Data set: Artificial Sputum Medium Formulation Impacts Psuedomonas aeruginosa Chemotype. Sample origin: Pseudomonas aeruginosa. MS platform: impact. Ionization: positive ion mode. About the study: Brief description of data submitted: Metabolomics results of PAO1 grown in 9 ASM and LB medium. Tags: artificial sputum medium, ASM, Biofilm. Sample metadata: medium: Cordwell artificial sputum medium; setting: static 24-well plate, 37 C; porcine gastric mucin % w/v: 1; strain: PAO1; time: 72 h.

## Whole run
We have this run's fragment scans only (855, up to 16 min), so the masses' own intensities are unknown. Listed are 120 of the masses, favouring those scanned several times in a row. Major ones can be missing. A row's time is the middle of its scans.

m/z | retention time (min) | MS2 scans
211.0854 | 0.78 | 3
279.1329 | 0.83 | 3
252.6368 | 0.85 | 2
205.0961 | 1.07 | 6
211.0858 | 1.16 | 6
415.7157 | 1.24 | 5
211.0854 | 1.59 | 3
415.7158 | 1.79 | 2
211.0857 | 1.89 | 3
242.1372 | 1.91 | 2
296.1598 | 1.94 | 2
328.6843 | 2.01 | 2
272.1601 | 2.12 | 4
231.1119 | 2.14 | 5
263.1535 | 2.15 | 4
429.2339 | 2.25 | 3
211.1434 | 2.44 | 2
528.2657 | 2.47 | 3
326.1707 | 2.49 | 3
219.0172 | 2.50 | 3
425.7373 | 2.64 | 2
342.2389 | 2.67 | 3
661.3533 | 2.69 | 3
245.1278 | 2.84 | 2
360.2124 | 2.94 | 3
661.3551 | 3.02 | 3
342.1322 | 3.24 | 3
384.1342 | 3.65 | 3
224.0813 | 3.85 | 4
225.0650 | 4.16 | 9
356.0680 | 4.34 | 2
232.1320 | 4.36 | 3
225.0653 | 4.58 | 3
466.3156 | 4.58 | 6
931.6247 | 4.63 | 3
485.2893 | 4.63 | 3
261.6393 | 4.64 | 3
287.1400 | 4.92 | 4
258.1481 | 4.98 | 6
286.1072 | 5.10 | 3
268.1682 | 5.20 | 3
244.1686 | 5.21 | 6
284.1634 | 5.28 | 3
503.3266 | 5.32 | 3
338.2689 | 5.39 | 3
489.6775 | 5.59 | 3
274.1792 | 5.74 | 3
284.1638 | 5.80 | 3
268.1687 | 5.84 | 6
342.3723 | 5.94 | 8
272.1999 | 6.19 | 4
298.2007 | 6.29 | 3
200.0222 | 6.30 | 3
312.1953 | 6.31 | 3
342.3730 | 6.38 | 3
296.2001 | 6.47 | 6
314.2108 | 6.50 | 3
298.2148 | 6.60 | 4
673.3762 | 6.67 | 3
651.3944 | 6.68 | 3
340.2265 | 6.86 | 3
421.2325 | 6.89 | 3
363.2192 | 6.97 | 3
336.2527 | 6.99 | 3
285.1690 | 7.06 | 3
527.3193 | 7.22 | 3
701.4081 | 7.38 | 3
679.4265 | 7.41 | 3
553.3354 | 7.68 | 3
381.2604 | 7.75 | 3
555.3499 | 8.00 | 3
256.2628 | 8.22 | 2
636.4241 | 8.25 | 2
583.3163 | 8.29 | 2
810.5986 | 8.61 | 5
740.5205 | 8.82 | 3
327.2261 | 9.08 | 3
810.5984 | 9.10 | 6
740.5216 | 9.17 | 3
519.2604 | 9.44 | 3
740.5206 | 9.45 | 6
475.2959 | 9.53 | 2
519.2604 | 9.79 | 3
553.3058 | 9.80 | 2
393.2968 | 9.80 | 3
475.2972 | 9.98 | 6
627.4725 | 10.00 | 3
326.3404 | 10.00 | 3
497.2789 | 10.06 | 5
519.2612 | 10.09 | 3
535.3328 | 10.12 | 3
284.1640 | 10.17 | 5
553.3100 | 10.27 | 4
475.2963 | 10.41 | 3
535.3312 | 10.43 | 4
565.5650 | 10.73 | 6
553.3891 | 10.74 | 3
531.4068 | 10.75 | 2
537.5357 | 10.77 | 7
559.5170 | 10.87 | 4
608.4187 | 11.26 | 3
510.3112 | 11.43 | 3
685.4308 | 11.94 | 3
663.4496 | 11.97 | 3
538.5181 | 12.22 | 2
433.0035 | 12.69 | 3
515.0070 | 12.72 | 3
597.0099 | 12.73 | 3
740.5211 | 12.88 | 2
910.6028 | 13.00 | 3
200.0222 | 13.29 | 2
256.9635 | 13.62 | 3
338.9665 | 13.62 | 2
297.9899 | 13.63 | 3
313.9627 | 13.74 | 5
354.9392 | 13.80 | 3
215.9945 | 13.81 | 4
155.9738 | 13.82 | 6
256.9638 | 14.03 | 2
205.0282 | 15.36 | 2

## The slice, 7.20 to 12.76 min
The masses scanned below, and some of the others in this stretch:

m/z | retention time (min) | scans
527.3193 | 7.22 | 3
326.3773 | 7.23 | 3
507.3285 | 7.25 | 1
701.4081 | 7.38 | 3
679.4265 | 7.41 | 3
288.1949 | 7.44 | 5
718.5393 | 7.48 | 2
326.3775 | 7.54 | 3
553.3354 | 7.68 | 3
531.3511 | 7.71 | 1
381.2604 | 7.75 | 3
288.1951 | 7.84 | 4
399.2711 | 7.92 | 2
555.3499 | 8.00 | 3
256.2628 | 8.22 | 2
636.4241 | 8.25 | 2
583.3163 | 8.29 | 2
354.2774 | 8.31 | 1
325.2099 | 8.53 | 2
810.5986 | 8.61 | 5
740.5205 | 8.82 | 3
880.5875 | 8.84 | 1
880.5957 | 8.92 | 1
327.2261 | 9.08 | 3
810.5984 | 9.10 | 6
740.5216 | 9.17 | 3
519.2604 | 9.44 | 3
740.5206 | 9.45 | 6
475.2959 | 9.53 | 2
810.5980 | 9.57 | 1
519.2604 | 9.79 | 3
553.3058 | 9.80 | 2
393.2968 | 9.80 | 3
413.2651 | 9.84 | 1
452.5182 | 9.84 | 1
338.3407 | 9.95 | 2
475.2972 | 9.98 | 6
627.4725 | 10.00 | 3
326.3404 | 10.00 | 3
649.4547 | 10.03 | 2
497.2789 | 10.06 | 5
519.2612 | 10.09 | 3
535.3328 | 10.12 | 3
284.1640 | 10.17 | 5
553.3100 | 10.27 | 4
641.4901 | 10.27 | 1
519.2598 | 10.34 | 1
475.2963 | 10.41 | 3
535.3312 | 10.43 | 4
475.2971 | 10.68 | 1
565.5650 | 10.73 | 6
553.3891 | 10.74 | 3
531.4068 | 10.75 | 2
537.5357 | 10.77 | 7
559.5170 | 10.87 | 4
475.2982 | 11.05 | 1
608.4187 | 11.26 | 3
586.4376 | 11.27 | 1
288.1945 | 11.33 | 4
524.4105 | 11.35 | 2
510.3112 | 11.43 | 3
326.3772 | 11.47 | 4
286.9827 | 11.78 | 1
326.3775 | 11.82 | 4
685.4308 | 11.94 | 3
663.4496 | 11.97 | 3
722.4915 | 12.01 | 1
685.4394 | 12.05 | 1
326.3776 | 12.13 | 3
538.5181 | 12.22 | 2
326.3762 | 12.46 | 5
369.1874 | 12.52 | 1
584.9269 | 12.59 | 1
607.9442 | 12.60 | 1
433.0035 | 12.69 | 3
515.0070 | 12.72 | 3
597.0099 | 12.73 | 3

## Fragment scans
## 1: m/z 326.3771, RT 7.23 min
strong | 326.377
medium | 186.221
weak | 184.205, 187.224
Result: Likely Didecyl-dimethylammonium, CCCCCCCCCC[N+](C)(C)CCCCCCCCCC or a close isomer (C22H48N, [M]+). Estimated probability 0.81. Class: Organonitrogen compounds.
Annotated peaks: 184.205 = C12H26N+ (loss of C10H22) | 186.221 = C12H28N+ (loss of C10H20) | 326.377 = C22H48N+ (precursor)

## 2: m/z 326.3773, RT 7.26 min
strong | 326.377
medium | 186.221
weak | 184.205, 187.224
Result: Likely Didecyl-dimethylammonium, CCCCCCCCCC[N+](C)(C)CCCCCCCCCC or a close isomer (C22H48N, [M]+). Estimated probability 0.81. Class: Organonitrogen compounds.
Annotated peaks: 184.205 = C12H26N+ (loss of C10H22) | 186.221 = C12H28N+ (loss of C10H20) | 326.377 = C22H48N+ (precursor)

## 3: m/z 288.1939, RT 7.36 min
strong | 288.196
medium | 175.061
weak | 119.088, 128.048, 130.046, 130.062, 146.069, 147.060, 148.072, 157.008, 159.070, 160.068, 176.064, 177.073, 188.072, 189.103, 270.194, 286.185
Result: Tentative composition C18H26NO2+. Estimated probability 0.84. Class: Quinolines and derivatives.
Annotated peaks: 128.048 = C9H6N+ (loss of C9H20O2) | 175.061 = C10H9NO2+• | 288.196 = C18H26NO2+ (precursor)

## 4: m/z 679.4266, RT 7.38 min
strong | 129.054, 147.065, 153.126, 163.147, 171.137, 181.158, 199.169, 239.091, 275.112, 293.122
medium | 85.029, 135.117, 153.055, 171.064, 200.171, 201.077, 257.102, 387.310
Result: Tentatively CCCCCCCCCC(CC(=O)OC(CCCCCCC)CC(=O)O)OC1OC(C)C(O)C(O)C1OC1OC(C)C(O)C(O)C1O or a related isomer (C34H62O13, [M+H]+). Estimated probability 0.52. Class: Fatty Acyls.
Structure candidates for C34H62O13 [M+H]+, most likely first: CCCCCCCCCC(CC(=O)OC(CCCCCCC)CC(=O)O)OC1OC(C)C(O)C(O)C1OC1OC(C)C(O)C(O)C1O (18%) | CCCCCCCCCC(CC(=O)O)OC(=O)CC(CCCCCCC)OC1OC(C)C(O)C(O)C1OC1OC(C)C(O)C(O)C1O (14%) | something else (68%)
Annotated peaks: 129.054 = C6H9O3+ | 147.065 = C6H11O4+ | 153.055 = C8H9O3+ | 153.126 = C10H17O+ | 163.147 = C12H19+ | 171.064 = C8H11O4+ | 171.137 = C10H19O2+ | 181.158 = C12H21O+ | 199.169 = C12H23O2+ | 239.091 = C12H15O5+ | 257.102 = C12H17O6+ | 275.112 = C12H19O7+ | 293.122 = C12H21O8+ | 387.310 = C22H43O5+

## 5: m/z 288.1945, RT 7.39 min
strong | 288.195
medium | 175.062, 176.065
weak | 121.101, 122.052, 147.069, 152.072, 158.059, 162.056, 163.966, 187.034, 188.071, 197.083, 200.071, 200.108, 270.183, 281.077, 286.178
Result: Composition C18H26NO2+; not identified further. Estimated probability 0.98. Class: Quinolines and derivatives. This scan alone may not settle the call.
Annotated peaks: 121.101 = C9H13+ (loss of C9H13NO2) | 158.059 = C10H8NO+ (loss of C8H18O) | 175.062 = C10H9NO2+• | 270.183 = C18H24NO+ (loss of H2O) | 288.195 = C18H26NO2+ (precursor)

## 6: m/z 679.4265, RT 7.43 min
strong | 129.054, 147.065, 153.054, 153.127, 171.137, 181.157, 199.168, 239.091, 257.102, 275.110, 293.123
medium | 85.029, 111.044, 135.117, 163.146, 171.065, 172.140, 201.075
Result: Tentatively CCCCCCCCCC(CC(=O)OC(CCCCCCC)CC(=O)O)OC1OC(C)C(O)C(O)C1OC1OC(C)C(O)C(O)C1O or a related isomer (C34H62O13, [M+H]+). Estimated probability 0.52. Class: Fatty Acyls.
Structure candidates for C34H62O13 [M+H]+, most likely first: CCCCCCCCCC(CC(=O)OC(CCCCCCC)CC(=O)O)OC1OC(C)C(O)C(O)C1OC1OC(C)C(O)C(O)C1O (18%) | CCCCCCCCCC(CC(=O)O)OC(=O)CC(CCCCCCC)OC1OC(C)C(O)C(O)C1OC1OC(C)C(O)C(O)C1O (14%) | something else (68%)
Annotated peaks: 85.029 = C4H5O2+ | 111.044 = C6H7O2+ | 129.054 = C6H9O3+ | 135.117 = C10H15+ | 147.065 = C6H11O4+ | 153.054 = C8H9O3+ | 153.127 = C10H17O+ | 171.065 = C8H11O4+ | 171.137 = C10H19O2+ | 181.157 = C12H21O+ | 199.168 = C12H23O2+ | 201.075 = C9H13O5+ | 239.091 = C12H15O5+ | 257.102 = C12H17O6+ | 275.110 = C12H19O7+ | 293.123 = C12H21O8+

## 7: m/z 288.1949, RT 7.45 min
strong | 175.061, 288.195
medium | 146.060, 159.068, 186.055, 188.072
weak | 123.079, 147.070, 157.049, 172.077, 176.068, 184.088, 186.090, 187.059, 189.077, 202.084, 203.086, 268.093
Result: Composition C18H26NO2+; not identified further. This scan alone may not settle the call. Estimated probability 0.96.
Annotated peaks: 146.060 = C9H8NO+ (loss of C9H18O) | 175.061 = C10H9NO2+• | 186.090 = C12H12NO+ (loss of C6H14O) | 288.195 = C18H26NO2+ (precursor)

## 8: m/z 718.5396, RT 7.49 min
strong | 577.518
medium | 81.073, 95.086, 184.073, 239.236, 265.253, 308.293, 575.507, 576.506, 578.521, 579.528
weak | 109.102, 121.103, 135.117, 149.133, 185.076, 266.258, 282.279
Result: Composition C39H77NO8P+; not identified further. Estimated probability 0.95. Class: Glycerophospholipids. This scan alone may not settle the call.
Annotated peaks: 95.086 = C7H11+ | 184.073 = C5H15NO4P+ | 239.236 = C16H31O+ | 282.279 = C18H36NO+ | 308.293 = C20H38NO+ | 577.518 = C37H69O4+ (loss of C2H8NO4P)

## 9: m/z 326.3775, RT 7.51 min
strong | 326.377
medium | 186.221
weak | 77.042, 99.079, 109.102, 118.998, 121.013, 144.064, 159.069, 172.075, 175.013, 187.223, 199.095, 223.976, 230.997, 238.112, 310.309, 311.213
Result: Tentatively Didecyl-dimethylammonium, CCCCCCCCCC[N+](C)(C)CCCCCCCCCC or a related isomer (C22H48N, [M]+). Estimated probability 0.56. Class: Organonitrogen compounds.
Annotated peaks: 186.221 = C12H28N+ (loss of C10H20) | 326.377 = C22H48N+ (precursor)

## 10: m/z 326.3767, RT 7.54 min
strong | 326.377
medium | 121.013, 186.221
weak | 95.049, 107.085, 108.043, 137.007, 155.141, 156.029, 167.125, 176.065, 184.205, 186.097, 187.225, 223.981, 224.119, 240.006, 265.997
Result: Tentatively Didecyl-dimethylammonium, CCCCCCCCCC[N+](C)(C)CCCCCCCCCC or a related isomer (C22H48N, [M]+). Estimated probability 0.56. Class: Organonitrogen compounds.
Annotated peaks: 184.205 = C12H26N+ (loss of C10H22) | 186.221 = C12H28N+ (loss of C10H20) | 326.377 = C22H48N+ (precursor)

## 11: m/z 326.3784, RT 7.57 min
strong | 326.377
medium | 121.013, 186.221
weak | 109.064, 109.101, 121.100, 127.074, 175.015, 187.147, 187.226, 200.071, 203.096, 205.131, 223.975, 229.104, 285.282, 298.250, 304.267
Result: Composition C22H48N+; not identified further. This scan alone may not settle the call.

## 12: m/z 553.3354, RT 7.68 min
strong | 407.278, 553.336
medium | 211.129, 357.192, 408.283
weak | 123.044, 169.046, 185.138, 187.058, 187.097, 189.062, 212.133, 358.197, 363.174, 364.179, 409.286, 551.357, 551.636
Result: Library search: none. Formula: undetermined. Losses from the precursor: C6H10O4 to 407.278. By mass alone: 123.044 C7H7O2+.

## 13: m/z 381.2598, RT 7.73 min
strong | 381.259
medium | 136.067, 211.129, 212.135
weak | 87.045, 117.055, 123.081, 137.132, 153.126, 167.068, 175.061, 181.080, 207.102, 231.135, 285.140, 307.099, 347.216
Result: Tentative composition C20H38NaO5+. This scan alone may not settle the call. Estimated probability 0.77.
Annotated peaks: 87.045 = C4H7O2+ | 123.081 = C8H11O+ | 137.132 = C10H17+ | 153.126 = C10H17O+ | 167.068 = C7H12NaO3+ | 211.129 = C10H20NaO3+ (loss of C10H18O2) | 381.259 = C20H38NaO5+ (precursor)

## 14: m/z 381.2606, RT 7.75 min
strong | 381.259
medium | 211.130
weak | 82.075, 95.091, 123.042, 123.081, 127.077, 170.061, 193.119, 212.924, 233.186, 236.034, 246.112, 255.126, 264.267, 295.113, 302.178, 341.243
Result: Tentative composition C20H38NaO5+. This scan alone may not settle the call.

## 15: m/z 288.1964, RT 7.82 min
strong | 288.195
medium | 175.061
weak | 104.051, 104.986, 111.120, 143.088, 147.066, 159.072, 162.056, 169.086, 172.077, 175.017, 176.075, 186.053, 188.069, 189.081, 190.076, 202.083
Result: Composition C18H26NO2+; not identified further. This scan alone may not settle the call.

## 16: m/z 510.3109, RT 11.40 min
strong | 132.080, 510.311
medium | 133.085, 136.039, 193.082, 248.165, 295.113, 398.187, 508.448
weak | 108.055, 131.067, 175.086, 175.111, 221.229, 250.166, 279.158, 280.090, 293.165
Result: Ion C33H40N3O2+, likely [M+H]+ of C33H39N3O2; structure open. Estimated probability 0.80.
Annotated peaks: 108.055 = C5H6N3+ | 132.080 = C9H10N+ | 136.039 = C7H6NO2+ | 175.086 = C10H11N2O+ | 175.111 = C12H15O+ | 250.166 = C14H22N2O2+• | 293.165 = C19H21N2O+ | 398.187 = C25H24N3O2+ (loss of C8H16) | 510.311 = C33H40N3O2+ (precursor)

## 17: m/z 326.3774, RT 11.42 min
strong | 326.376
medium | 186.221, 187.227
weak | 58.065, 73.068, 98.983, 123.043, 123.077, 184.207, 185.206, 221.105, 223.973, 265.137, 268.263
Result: Tentatively Didecyl-dimethylammonium, CCCCCCCCCC[N+](C)(C)CCCCCCCCCC or a related isomer (C22H48N, [M]+).

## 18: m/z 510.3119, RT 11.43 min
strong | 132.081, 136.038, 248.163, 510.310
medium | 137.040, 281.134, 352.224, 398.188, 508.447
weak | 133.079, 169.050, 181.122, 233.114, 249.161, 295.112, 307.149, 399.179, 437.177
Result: Ion C33H40N3O2+, likely [M+H]+ of C33H39N3O2; structure open. This scan alone may not settle the call. Estimated probability 0.81.
Annotated peaks: 132.081 = C9H10N+ | 136.038 = C7H6NO2+ | 181.122 = C11H17O2+ | 248.163 = C15H22NO2+ | 295.112 = C22H15O+ | 352.224 = C23H30NO2+ (loss of C10H10N2) | 510.310 = C33H40N3O2+ (precursor)

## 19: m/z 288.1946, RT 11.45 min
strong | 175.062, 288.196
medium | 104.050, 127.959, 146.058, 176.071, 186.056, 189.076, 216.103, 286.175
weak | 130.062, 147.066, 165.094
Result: Composition C18H26NO2+; not identified further. This scan alone may not settle the call.

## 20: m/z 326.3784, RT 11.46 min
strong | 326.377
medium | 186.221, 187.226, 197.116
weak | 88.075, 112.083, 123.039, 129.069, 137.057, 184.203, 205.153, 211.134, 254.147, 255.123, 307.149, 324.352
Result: Composition C22H48N+; not identified further. This scan alone may not settle the call.

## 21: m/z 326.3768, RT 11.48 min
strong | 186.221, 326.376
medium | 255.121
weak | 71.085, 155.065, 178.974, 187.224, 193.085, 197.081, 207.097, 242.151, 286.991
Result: Tentatively Didecyl-dimethylammonium, CCCCCCCCCC[N+](C)(C)CCCCCCCCCC or a related isomer (C22H48N, [M]+). Estimated probability 0.56. Class: Organonitrogen compounds.
Annotated peaks: 71.085 = C5H11+ | 186.221 = C12H28N+ (loss of C10H20) | 326.376 = C22H48N+ (precursor)

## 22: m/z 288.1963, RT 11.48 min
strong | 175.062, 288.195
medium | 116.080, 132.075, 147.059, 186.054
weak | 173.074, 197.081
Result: Tentative composition C18H26NO2+. This scan alone may not settle the call.

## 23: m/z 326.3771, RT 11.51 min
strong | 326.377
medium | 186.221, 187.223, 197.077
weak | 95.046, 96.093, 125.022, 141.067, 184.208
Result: Tentatively Didecyl-dimethylammonium, CCCCCCCCCC[N+](C)(C)CCCCCCCCCC or a related isomer (C22H48N, [M]+).

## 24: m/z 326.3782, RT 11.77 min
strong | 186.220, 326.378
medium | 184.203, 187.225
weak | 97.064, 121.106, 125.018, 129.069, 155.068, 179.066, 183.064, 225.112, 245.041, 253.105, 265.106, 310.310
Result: Composition C22H48N+; not identified further. This scan alone may not settle the call.

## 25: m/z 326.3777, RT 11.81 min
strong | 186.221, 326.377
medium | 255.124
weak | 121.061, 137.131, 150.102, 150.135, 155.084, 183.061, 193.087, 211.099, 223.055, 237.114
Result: Tentatively Didecyl-dimethylammonium, CCCCCCCCCC[N+](C)(C)CCCCCCCCCC or a related isomer (C22H48N, [M]+). Estimated probability 0.57. Class: Organonitrogen compounds.
Structure candidates for C22H48N [M]+, most likely first: Didecyl-dimethylammonium, CCCCCCCCCC[N+](C)(C)CCCCCCCCCC (33%) | something else (67%)
Annotated peaks: 186.221 = C12H28N+ (loss of C10H20) | 326.377 = C22H48N+ (precursor)

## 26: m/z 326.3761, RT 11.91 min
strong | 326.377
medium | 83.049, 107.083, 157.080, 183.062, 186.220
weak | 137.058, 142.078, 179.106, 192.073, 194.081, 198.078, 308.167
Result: Tentatively Didecyl-dimethylammonium, CCCCCCCCCC[N+](C)(C)CCCCCCCCCC or a related isomer (C22H48N, [M]+).

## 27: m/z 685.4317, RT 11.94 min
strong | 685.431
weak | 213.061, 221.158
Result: Composition C42H63NaO4P+; not identified further. Another ion of the same compound would help confirm this.

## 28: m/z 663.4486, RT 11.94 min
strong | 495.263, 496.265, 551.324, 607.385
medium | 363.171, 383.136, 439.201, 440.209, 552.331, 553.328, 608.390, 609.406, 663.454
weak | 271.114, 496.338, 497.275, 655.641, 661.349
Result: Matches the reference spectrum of Tris(2,4-di-tert-butylphenyl)phosphate. Formula C42H63O4P, ion [M+H]+, structure CC(C)(C)c1cc(C(C)(C)C)ccc1OP(=O)(Oc1ccc(C(C)(C)C)cc1C(C)(C)C)Oc1ccc(C(C)(C)C)cc1C(C)(C)C. Compound class: Organic phosphoric acids and derivatives.
Annotated peaks: 439.201 = C26H32O4P+ | 495.263 = C30H40O4P+ (loss of C12H24) | 551.324 = C34H48O4P+ (loss of C8H16) | 663.454 = C42H64O4P+ (precursor)

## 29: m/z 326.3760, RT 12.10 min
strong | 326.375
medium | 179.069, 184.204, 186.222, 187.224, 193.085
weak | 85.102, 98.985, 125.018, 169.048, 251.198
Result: Tentatively Didecyl-dimethylammonium, CCCCCCCCCC[N+](C)(C)CCCCCCCCCC or a related isomer (C22H48N, [M]+).

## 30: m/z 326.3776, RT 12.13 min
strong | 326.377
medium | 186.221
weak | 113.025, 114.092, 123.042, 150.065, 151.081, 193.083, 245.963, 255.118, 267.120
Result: Tentatively Didecyl-dimethylammonium, CCCCCCCCCC[N+](C)(C)CCCCCCCCCC or a related isomer (C22H48N, [M]+).

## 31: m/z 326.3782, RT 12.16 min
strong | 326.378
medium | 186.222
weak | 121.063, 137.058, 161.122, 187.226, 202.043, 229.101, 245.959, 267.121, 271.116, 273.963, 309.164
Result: Composition C22H48N+; not identified further. This scan alone may not settle the call.

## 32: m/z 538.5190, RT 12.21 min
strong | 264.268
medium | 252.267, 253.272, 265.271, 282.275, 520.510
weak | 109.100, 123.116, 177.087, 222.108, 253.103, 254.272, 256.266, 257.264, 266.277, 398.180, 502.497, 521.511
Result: Probably Cer 34:1;O2, C34H67NO3, as [M+H]+. This scan alone may not settle the call. Estimated probability 0.70.
Annotated peaks: 109.100 = C8H13+ | 252.267 = C17H34N+ | 264.268 = C18H34N+

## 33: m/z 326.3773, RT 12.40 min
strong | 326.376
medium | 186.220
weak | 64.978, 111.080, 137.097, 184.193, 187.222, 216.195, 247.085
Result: Composition C22H48N+; not identified further. This scan alone may not settle the call.

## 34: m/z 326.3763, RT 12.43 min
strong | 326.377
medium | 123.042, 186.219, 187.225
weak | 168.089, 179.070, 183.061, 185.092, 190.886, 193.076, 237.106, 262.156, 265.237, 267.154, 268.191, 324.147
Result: Tentative composition C22H48N+.

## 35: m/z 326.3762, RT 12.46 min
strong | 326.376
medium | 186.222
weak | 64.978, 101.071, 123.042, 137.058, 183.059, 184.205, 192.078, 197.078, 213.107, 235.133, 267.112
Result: Ion C22H48N+, likely [M]+ of C22H48N; structure open.

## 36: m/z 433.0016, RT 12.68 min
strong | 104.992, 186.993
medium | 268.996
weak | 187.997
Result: Probably not a sample metabolite as such: salt cluster ion, C10H15O10Na6+. Estimated probability 0.68.

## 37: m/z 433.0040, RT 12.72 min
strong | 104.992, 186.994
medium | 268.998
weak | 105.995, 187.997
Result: Probably not a sample metabolite as such: salt cluster ion, C10H15O10Na6+. Estimated probability 0.87.

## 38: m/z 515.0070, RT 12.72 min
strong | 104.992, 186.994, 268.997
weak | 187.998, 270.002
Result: Probably not a sample metabolite as such: salt cluster ion, C12H18O12Na7+. Estimated probability 0.65.

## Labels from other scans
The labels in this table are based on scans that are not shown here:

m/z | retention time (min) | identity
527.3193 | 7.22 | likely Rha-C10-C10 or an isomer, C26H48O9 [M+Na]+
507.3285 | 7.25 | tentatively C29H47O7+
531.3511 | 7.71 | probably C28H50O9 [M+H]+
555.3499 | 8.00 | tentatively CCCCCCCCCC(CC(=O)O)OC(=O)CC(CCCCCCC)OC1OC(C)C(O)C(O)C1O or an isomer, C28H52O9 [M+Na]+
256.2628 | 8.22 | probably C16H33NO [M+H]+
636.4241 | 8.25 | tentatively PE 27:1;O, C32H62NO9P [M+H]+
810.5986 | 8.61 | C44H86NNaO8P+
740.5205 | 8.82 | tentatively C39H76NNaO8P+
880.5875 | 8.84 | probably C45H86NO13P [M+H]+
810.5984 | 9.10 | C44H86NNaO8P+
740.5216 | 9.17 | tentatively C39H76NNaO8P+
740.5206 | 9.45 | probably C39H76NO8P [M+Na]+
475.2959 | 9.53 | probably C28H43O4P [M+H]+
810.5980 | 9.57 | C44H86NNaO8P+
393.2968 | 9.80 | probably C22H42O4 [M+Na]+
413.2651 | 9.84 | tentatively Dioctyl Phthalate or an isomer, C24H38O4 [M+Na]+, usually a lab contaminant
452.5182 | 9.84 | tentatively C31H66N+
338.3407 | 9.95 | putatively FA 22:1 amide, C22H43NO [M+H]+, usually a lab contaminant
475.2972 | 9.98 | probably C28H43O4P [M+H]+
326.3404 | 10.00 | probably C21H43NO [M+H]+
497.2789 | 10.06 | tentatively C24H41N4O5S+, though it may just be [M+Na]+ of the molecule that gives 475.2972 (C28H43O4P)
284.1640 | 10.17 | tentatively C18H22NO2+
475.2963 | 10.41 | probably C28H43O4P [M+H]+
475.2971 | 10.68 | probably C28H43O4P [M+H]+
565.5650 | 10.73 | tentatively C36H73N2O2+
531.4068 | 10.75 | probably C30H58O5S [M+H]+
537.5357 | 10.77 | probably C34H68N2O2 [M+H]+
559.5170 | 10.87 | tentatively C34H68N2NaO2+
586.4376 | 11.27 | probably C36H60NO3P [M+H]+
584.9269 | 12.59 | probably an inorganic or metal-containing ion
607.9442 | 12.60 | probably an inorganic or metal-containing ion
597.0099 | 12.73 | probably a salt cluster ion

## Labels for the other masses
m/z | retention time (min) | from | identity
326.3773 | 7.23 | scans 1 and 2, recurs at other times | likely Didecyl-dimethylammonium or an isomer, C22H48N [M]+, usually a lab contaminant (perhaps background, or a peak's tail)
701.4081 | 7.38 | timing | probably [M+Na]+ of the molecule that gives 679.4265 (C34H62O13)
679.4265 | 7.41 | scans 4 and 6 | tentatively CCCCCCCCCC(CC(=O)OC(CCCCCCC)CC(=O)O)OC1OC(C)C(O)C(O)C1OC1OC(C)C(O)C(O)C1O or an isomer, C34H62O13 [M+H]+
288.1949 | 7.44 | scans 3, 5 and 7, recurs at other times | tentatively C18H26NO2+ (perhaps background, or a peak's tail)
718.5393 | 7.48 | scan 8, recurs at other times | probably C39H77NO8P+ (perhaps background, or a peak's tail)
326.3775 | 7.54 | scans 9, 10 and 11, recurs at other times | tentatively Didecyl-dimethylammonium or an isomer, C22H48N [M]+, usually a lab contaminant (perhaps background, or a peak's tail)
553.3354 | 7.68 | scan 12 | unknown
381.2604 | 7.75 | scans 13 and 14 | tentatively C20H38NaO5+
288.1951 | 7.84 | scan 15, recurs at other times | probably C18H26NO2+ (perhaps background, or a peak's tail)
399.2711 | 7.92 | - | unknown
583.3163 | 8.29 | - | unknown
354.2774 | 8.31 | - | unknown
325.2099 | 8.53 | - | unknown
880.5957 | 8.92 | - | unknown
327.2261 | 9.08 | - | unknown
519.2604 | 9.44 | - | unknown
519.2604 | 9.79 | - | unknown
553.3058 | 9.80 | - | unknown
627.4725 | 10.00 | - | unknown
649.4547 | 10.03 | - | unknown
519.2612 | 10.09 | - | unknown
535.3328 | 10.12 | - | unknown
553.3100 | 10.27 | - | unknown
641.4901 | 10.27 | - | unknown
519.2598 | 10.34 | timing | probably [M+2Na-H]+ of the molecule that gives 475.2963 (C28H43O4P)
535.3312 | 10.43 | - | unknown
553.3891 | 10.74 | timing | probably [M+Na]+ of the molecule that gives 531.4068 (C30H58O5S)
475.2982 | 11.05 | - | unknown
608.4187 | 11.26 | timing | probably [M+Na]+ of the molecule that gives 586.4376 (C36H60NO3P)
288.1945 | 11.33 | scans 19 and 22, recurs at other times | probably C18H26NO2+ (perhaps background, or a peak's tail)
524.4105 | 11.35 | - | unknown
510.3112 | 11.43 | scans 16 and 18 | probably C33H39N3O2 [M+H]+
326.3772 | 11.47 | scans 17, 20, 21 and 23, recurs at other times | tentatively Didecyl-dimethylammonium or an isomer, C22H48N [M]+, usually a lab contaminant (perhaps background, or a peak's tail)
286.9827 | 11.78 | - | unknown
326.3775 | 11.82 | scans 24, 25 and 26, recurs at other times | tentatively Didecyl-dimethylammonium or an isomer, C22H48N [M]+, usually a lab contaminant (perhaps background, or a peak's tail)
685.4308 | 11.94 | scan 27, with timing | probably [M+Na]+ of the molecule that gives 663.4496 (putatively Tris(2,4-di-tert-butylphenyl)phosphate), usually a lab contaminant
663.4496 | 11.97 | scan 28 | putatively Tris(2,4-di-tert-butylphenyl)phosphate, C42H63O4P [M+H]+, usually a lab contaminant
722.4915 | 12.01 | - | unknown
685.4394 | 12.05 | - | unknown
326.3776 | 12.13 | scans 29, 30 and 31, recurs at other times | tentatively Didecyl-dimethylammonium or an isomer, C22H48N [M]+, usually a lab contaminant (perhaps background, or a peak's tail)
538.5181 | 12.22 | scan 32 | likely Cer 34:1;O2, C34H67NO3 [M+H]+
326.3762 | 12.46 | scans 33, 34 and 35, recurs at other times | probably C22H48N [M]+ (perhaps background, or a peak's tail)
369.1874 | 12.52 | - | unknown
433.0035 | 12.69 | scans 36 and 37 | probably a salt cluster ion
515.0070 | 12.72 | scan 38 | probably a salt cluster ion

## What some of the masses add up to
- At 7.41 min, 2 masses probably come from one molecule, tentatively CCCCCCCCCC(CC(=O)OC(CCCCCCC)CC(=O)O)OC1OC(C)C(O)C(O)C1OC1OC(C)C(O)C(O)C1O or an isomer (C34H62O13): 679.4265 [M+H]+ and 701.4081 [M+Na]+.
- At 10.41 min, 2 masses probably come from one molecule, C28H43O4P: 475.2963 [M+H]+ and 519.2598 [M+2Na-H]+.
- At 10.75 min, 2 masses probably come from one molecule, C30H58O5S: 531.4068 [M+H]+ and 553.3891 [M+Na]+.
- At 11.27 min, 2 masses probably come from one molecule, C36H60NO3P: 586.4376 [M+H]+ and 608.4187 [M+Na]+.
- At 11.97 min, 2 masses probably come from one molecule, putatively Tris(2,4-di-tert-butylphenyl)phosphate (C42H63O4P), usually a lab contaminant: 663.4496 [M+H]+ and 685.4308 [M+Na]+.